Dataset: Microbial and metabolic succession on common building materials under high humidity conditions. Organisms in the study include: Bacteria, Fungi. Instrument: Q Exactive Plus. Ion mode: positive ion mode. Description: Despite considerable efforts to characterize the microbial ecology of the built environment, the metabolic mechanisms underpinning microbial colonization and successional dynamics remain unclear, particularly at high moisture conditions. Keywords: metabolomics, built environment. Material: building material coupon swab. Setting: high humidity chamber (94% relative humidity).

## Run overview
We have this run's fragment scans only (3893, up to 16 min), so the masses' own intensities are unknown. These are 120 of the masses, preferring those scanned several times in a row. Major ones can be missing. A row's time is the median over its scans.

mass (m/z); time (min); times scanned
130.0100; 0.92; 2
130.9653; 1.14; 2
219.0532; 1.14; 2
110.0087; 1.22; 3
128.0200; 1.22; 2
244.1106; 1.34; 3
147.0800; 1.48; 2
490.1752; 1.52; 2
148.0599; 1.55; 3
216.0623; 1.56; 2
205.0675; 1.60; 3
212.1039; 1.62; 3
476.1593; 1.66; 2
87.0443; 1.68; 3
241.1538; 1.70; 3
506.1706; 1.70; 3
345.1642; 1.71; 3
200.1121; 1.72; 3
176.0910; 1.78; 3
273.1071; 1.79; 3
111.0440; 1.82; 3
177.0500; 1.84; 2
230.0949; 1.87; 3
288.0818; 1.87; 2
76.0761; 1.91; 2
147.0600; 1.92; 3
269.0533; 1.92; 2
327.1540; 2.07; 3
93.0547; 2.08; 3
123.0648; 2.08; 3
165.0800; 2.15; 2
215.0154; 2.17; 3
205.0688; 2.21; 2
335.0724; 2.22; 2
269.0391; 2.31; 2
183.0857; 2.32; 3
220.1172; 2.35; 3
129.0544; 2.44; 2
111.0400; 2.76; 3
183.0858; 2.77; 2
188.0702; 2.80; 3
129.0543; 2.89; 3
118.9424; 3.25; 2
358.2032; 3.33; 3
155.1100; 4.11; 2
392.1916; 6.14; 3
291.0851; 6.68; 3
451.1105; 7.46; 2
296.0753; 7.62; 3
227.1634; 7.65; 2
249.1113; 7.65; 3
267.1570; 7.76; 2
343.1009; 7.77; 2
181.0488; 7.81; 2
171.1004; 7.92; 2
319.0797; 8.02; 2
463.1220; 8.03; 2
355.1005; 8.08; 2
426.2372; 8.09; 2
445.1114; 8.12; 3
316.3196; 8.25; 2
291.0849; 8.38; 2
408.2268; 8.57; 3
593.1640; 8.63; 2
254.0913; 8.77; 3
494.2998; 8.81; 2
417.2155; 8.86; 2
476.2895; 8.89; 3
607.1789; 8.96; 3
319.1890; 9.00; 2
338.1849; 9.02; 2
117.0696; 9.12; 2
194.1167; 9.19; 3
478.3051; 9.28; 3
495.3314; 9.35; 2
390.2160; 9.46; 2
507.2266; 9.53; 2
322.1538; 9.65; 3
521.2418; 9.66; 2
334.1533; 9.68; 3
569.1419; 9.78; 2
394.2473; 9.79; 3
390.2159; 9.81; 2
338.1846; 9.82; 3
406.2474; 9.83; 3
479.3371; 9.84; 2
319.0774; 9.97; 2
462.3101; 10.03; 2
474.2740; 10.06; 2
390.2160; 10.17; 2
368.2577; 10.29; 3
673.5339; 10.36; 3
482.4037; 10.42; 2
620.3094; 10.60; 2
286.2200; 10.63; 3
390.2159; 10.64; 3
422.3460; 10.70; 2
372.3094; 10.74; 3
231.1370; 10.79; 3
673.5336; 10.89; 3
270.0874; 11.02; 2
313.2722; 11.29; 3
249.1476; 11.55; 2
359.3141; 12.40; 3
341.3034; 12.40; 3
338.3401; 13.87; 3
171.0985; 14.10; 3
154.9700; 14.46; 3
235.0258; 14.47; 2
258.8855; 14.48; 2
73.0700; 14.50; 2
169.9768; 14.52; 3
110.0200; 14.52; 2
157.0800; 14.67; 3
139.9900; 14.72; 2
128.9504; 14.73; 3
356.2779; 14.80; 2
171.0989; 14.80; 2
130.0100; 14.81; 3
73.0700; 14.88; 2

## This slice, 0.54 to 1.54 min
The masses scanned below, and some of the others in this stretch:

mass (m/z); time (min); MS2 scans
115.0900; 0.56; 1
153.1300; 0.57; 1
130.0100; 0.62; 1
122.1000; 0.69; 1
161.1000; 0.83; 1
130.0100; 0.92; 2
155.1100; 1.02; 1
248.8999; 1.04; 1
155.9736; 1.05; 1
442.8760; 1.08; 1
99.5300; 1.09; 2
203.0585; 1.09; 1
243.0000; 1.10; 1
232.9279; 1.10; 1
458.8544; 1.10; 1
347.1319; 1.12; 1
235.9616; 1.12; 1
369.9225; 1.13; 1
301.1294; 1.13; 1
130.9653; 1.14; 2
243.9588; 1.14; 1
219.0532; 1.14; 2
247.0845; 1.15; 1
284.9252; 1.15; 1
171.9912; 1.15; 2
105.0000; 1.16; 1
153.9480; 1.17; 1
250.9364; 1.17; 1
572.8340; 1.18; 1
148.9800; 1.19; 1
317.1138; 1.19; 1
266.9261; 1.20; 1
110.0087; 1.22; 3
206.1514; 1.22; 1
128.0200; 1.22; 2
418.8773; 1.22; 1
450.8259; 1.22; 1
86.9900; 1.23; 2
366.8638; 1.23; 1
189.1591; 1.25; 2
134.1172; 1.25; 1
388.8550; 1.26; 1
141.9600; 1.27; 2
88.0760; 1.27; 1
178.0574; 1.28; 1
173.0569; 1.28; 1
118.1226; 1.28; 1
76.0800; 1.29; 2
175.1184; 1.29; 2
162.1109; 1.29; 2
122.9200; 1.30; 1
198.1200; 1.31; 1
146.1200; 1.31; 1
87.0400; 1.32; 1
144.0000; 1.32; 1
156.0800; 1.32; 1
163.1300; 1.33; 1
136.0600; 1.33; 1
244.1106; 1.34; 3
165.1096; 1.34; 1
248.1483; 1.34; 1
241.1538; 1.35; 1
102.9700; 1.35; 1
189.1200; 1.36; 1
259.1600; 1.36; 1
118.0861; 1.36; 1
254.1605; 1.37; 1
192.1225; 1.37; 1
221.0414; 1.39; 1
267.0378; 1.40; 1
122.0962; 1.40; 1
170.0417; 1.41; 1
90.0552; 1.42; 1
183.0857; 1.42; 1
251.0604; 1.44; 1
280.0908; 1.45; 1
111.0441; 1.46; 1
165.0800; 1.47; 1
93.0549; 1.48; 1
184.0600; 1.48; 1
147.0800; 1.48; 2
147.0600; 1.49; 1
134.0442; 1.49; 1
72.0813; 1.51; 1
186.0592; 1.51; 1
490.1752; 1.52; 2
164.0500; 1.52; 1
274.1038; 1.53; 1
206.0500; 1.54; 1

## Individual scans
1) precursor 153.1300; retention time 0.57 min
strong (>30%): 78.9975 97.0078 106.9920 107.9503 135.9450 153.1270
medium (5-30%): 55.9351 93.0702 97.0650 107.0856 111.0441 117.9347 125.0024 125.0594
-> No annotation.

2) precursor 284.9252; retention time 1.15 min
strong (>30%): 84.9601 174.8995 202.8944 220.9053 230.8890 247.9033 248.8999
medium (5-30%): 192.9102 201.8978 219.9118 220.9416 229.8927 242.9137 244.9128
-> Reads as inorganic or metal-containing ion. (p = 0.80)

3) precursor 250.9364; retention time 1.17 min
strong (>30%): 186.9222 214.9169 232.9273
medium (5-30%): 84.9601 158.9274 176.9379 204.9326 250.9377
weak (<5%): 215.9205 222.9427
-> Reads as inorganic or metal-containing ion. (p = 0.80)

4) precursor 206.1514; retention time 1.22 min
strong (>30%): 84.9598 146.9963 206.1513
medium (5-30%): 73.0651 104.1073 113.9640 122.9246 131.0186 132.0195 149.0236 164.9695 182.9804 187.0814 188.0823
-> By mass alone: 104.1073 C5H14NO+, 73.0651 C4H9O+. Often a marker: 104.1073 (choline); isomers are possible.

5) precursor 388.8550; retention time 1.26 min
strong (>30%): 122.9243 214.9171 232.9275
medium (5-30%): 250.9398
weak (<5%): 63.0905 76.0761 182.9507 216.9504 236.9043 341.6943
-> Reads as inorganic or metal-containing ion. (p = 0.80)

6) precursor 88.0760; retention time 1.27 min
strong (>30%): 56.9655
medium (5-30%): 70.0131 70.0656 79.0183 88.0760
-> Ion C4H10NO+, likely [M+H]+ of C4H9NO; structure open. Some main peaks are unassigned, so the spectrum may be mixed.

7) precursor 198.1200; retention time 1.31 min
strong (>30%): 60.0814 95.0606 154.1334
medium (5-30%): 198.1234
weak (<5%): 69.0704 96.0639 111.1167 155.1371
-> By mass alone: 60.0814 C3H10N+.

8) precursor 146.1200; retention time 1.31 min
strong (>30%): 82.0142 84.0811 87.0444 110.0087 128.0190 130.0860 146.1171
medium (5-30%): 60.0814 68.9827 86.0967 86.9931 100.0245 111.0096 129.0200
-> Composition C7H16NO2+; not identified further.

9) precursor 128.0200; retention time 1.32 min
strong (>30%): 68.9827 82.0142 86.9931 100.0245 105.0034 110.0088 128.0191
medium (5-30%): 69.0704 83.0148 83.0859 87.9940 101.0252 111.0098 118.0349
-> Reads as magnesium adduct ion (MgC3H6NO3+). (p = 0.56)

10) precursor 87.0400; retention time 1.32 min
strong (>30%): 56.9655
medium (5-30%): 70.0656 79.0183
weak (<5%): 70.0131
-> No confident match or formula.

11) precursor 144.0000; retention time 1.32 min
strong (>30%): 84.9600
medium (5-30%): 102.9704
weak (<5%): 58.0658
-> Reads as inorganic or metal-containing ion. (p = 0.80)

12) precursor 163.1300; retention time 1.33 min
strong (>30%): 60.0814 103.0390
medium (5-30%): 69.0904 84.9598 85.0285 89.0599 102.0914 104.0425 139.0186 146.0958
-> By mass alone: 102.0914 C5H12NO+, 89.0599 C4H9O2+.

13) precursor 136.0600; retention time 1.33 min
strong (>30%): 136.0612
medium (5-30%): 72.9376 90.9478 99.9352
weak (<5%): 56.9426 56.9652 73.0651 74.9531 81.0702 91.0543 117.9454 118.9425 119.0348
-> Tentative composition C4H10NO4+.

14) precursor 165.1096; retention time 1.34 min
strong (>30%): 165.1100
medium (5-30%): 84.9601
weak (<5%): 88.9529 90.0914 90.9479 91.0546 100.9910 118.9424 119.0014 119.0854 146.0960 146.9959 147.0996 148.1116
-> Neutral losses: H2O to 147.0996. By mass alone: 90.0914 C4H12NO+.

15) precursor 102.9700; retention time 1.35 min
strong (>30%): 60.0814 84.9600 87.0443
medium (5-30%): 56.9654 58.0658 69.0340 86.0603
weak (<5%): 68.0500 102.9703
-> Neutral losses: H2O to 84.9600, CH2O2 to 56.9654.

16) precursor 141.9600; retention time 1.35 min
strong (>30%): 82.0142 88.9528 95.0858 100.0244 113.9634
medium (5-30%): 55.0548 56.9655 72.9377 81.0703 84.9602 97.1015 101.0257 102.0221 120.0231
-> Unassigned.

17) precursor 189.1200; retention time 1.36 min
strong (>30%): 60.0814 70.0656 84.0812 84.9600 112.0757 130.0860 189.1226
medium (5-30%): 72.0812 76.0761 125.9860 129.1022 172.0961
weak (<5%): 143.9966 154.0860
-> By mass alone: 76.0761 C3H10NO+, 60.0814 C3H10N+.

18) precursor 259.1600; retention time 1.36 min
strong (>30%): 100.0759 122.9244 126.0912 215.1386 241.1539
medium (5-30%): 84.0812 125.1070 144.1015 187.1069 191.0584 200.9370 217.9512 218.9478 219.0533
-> By mass alone: 126.0912 C7H12NO+, 125.1070 C7H13N2+, 100.0759 C5H10NO+, 84.0812 C5H10N+. Often a marker: 84.0812 (lysine or pipecolate immonium); isomers are possible.

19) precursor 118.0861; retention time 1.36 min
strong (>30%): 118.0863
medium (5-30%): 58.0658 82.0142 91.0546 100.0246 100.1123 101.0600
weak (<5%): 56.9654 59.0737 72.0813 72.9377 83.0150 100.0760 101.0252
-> Composition C5H12NO2+; not identified further.

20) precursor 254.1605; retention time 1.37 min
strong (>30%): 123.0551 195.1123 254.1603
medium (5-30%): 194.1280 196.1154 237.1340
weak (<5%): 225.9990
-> [M+H]+ of C11H19N5O2; a weak lead is Verpacamide A, NC(N)=NCCCC1NC(=O)C2CCCN2C1=O or something close to it. (p = 0.56).
Peaks: 123.0551 C6H7N2O+ (loss of C5H13N3O); 194.1280 C10H16N3O+ (loss of CH4N2O); 195.1123 C10H15N2O2+ (loss of CH5N3); 237.1340 C11H17N4O2+ (loss of NH3); 254.1603 precursor

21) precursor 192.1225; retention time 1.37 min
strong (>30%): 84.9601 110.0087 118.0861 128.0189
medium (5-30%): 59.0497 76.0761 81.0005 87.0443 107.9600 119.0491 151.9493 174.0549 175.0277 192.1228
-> Ion C8H18NO4+, likely [M+H]+ of C8H17NO4; structure open. Some main peaks are unassigned, so the spectrum may be mixed.

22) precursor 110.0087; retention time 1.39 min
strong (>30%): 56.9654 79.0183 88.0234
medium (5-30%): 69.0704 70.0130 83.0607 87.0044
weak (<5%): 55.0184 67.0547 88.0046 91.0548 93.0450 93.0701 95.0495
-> Not annotated.

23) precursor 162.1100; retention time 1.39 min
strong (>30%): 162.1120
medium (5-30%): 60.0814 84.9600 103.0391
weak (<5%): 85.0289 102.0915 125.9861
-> No confident match or formula.

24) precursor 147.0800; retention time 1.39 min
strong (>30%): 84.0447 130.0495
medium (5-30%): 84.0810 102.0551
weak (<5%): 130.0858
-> By mass alone: 84.0810 C5H10N+.

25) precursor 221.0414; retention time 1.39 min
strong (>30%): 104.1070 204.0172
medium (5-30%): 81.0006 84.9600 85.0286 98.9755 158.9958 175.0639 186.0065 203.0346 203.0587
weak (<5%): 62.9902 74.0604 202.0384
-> Composition C6H14KO6+; not identified further. Another ion of the same compound would help confirm this. Some main peaks are unassigned, so the spectrum may be mixed.

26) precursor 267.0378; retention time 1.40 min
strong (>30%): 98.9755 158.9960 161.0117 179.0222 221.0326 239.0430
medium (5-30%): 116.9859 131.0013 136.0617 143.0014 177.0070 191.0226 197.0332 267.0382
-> Reads as metal adduct ion. (p = 0.69)

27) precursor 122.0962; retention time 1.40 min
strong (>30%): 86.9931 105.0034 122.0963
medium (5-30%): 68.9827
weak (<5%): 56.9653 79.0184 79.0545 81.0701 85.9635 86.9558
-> Tentative composition C8H12N+. This scan alone may not settle the call. Some main peaks are unassigned, so the spectrum may be mixed.

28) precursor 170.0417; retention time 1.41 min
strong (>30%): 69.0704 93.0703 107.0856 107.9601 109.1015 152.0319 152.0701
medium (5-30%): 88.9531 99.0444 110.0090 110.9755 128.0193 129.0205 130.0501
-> Composition C5H9NNaO4+; not identified further. Another ion of the same compound would help confirm this. Some main peaks are unassigned, so the spectrum may be mixed.

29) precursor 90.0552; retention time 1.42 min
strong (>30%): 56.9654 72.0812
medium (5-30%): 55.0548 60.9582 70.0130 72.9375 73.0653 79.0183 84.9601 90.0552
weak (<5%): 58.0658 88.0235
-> Tentative composition C3H8NO2+. Some main peaks are unassigned, so the spectrum may be mixed.

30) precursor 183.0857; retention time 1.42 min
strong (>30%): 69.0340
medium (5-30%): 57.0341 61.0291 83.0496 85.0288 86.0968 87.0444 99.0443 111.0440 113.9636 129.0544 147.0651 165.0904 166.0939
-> Level 3: C6H14O6 | [M+H]+ | Mannitol or isomer | C(O)(C(O)CO)C(O)C(O)CO.
Peaks: 57.0341 C3H5O+; 61.0291 C2H5O2+ (loss of C4H10O4); 69.0340 C4H5O+; 83.0496 C5H7O+; 85.0288 C4H5O2+; 87.0444 C4H7O2+; 99.0443 C5H7O2+; 111.0440 C6H7O2+; 129.0544 C6H9O3+ (loss of 3 H2O); 147.0651 C6H11O4+ (loss of 2 H2O)

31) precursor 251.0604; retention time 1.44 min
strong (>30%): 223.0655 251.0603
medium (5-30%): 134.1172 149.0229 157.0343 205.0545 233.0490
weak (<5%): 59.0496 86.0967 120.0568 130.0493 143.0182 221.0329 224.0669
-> Reads as metal adduct ion. (p = 0.60)

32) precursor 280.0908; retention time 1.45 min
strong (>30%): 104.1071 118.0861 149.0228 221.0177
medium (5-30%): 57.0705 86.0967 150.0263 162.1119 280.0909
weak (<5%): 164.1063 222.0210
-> [M+Na]+ of C8H20NO6P, probably Glycero-3-phosphocholine, C[N+](C)(C)CCOP(=O)([O-])OCC(O)CO. (p = 0.88).
Chance of each structure for C8H20NO6P [M+Na]+: Glycero-3-phosphocholine, C[N+](C)(C)CCOP(=O)([O-])OCC(O)CO, p=0.88; beta-glycerylphosphocholine, C[N+](C)(C)CCOP(=O)([O-])OC(CO)CO, p=0.04; not listed, p=0.08
Peaks: 57.0705 C4H9+; 86.0967 C5H12N+ (loss of C3H8NaO6P); 104.1071 C5H14NO+ choline; 118.0861 C5H12NO2+ (loss of C3H8NaO4P); 162.1119 C7H16NO3+ (loss of CH4NaO3P); 221.0177 C5H11NaO6P+ (loss of C3H9N); 280.0909 precursor

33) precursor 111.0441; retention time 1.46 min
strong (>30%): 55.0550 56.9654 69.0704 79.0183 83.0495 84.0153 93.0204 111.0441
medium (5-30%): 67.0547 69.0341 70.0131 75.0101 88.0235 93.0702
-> Composition C6H7O2+; not identified further. May be an in-source fragment.

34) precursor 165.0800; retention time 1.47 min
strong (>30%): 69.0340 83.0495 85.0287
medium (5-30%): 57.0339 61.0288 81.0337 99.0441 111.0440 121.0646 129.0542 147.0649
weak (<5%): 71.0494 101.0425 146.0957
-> By mass alone: 111.0440 C6H7O2+, 99.0441 C5H7O2+, 57.0339 C3H5O+.

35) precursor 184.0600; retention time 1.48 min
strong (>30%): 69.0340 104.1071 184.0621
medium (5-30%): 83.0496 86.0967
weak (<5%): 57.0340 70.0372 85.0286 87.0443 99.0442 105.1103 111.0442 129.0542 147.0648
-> By mass alone: 111.0442 C6H7O2+, 85.0286 C4H5O2+, 83.0496 C5H7O+, 69.0340 C4H5O+, 57.0340 C3H5O+.

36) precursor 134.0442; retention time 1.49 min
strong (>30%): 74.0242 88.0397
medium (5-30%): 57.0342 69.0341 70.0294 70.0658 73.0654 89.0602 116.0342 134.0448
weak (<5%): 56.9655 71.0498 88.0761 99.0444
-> Composition C4H8NO4+; not identified further. (p = 1.00). Class: Carboxylic acids and derivatives.
Peaks: 57.0342 C3H5O+ (loss of CH3NO3); 70.0294 C3H4NO+ (loss of CH2O2 + H2O); 74.0242 C2H4NO2+ (loss of C2H4O2); 88.0397 C3H6NO2+ (loss of CH2O2); 116.0342 C4H6NO3+ (loss of H2O); 134.0448 precursor

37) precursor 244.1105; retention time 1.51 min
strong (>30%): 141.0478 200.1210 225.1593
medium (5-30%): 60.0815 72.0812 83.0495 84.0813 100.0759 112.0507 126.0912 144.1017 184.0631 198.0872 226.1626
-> Tentatively S-methyl-ergothioneine, CSc1ncc(CC(C(=O)[O-])[N+](C)(C)C)[nH]1 (C10H17N3O2S, [M+H]+). (p = 0.66).
Chance of each structure for C10H17N3O2S [M+H]+: S-methyl-ergothioneine, CSc1ncc(CC(C(=O)[O-])[N+](C)(C)C)[nH]1, p=0.66; not listed, p=0.34
Peaks: 60.0815 C3H10N+ (loss of C7H8N2O2S); 72.0812 C4H10N+ (loss of C6H8N2O2S); 83.0495 C5H7O+ (loss of C5H11N3OS); 84.0813 C5H10N+ (loss of C5H8N2O2S); 100.0759 C5H10NO+ (loss of C5H8N2OS); 112.0507 C4H6N3O+ (loss of C6H12OS); 126.0912 C7H12NO+ (loss of C3H6N2OS); 141.0478 C6H9N2S+ (loss of C4H9NO2); 144.1017 C7H14NO2+ (loss of C3H4N2S); 200.1210 C9H18N3S+ (loss of CO2)

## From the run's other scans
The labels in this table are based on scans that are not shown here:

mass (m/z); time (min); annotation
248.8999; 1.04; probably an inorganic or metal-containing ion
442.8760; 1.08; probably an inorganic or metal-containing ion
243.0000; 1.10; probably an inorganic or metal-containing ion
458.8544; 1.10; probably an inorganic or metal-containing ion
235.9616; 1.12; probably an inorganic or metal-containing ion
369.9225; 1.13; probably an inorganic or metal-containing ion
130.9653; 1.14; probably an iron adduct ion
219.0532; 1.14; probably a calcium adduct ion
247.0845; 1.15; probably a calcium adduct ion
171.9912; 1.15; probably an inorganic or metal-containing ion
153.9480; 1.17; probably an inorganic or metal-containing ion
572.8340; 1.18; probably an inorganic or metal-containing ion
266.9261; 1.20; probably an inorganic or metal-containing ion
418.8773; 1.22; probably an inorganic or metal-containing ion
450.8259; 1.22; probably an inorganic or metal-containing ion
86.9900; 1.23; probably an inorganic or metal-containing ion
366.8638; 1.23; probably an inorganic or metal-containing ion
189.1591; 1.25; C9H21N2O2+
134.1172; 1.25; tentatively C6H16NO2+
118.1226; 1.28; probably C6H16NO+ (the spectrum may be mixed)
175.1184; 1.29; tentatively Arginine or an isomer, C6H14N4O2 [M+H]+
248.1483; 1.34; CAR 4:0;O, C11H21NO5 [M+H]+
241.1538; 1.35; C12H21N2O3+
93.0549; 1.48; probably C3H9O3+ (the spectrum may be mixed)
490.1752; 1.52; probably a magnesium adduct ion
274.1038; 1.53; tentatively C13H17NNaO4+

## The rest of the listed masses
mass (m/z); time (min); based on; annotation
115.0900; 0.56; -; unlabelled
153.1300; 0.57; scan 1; unlabelled
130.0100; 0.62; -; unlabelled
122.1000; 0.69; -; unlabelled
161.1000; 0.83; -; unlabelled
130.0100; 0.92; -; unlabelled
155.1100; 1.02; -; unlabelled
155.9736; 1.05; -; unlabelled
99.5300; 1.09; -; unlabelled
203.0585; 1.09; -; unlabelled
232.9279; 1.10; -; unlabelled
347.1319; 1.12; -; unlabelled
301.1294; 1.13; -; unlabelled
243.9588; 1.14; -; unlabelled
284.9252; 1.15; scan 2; probably an inorganic or metal-containing ion
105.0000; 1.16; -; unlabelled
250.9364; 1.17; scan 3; probably an inorganic or metal-containing ion
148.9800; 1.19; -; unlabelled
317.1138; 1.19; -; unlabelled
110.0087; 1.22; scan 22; unlabelled
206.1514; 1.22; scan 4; unlabelled
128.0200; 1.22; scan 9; probably a magnesium adduct ion
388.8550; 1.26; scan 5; probably an inorganic or metal-containing ion
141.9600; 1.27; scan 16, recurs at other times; unlabelled (perhaps background, or a peak's tail)
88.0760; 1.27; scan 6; probably C4H9NO [M+H]+ (the spectrum may be mixed)
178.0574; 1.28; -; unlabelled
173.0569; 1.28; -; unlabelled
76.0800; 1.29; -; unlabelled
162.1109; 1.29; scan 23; unlabelled
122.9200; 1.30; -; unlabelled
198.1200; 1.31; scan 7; unlabelled
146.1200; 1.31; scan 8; probably C7H16NO2+
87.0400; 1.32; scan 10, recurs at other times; unlabelled (perhaps background, or a peak's tail)
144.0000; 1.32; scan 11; probably an inorganic or metal-containing ion
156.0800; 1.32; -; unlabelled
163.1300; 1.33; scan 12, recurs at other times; unlabelled (perhaps background, or a peak's tail)
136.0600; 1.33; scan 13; tentatively C4H10NO4+
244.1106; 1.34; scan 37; tentatively S-methyl-ergothioneine, C10H17N3O2S [M+H]+
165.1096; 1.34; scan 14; unlabelled
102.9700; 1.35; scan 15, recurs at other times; unlabelled (perhaps background, or a peak's tail)
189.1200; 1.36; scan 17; unlabelled
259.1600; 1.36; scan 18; unlabelled
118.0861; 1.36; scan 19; probably C5H12NO2+
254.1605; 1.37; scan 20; tentatively Verpacamide A or an isomer, C11H19N5O2 [M+H]+
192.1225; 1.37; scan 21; probably C8H17NO4 [M+H]+ (the spectrum may be mixed)
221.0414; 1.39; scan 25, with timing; probably [M+K]+ of the molecule that gives 183.0857 (tentatively Mannitol or an isomer)
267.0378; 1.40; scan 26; probably a metal adduct ion
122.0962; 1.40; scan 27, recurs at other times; tentatively C8H12N+ (the spectrum may be mixed) (perhaps background, or a peak's tail)
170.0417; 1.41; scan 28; probably C5H9NNaO4+ (the spectrum may be mixed)
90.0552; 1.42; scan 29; tentatively C3H8NO2+ (the spectrum may be mixed)
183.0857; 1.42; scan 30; tentatively Mannitol or an isomer, C6H14O6 [M+H]+
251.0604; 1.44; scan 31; probably a metal adduct ion
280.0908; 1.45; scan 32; likely Glycero-3-phosphocholine, C8H20NO6P [M+Na]+
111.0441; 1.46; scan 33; probably C6H7O2+
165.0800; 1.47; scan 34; unlabelled
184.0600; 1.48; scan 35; unlabelled
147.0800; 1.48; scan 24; unlabelled
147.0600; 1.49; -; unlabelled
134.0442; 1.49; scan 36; C4H8NO4+
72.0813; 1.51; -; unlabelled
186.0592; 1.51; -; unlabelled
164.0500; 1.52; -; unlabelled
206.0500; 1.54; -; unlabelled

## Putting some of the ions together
- At 1.42 min, 2 masses probably come from one molecule, tentatively Mannitol or an isomer (C6H14O6): 183.0857 [M+H]+ and 221.0414 [M+K]+.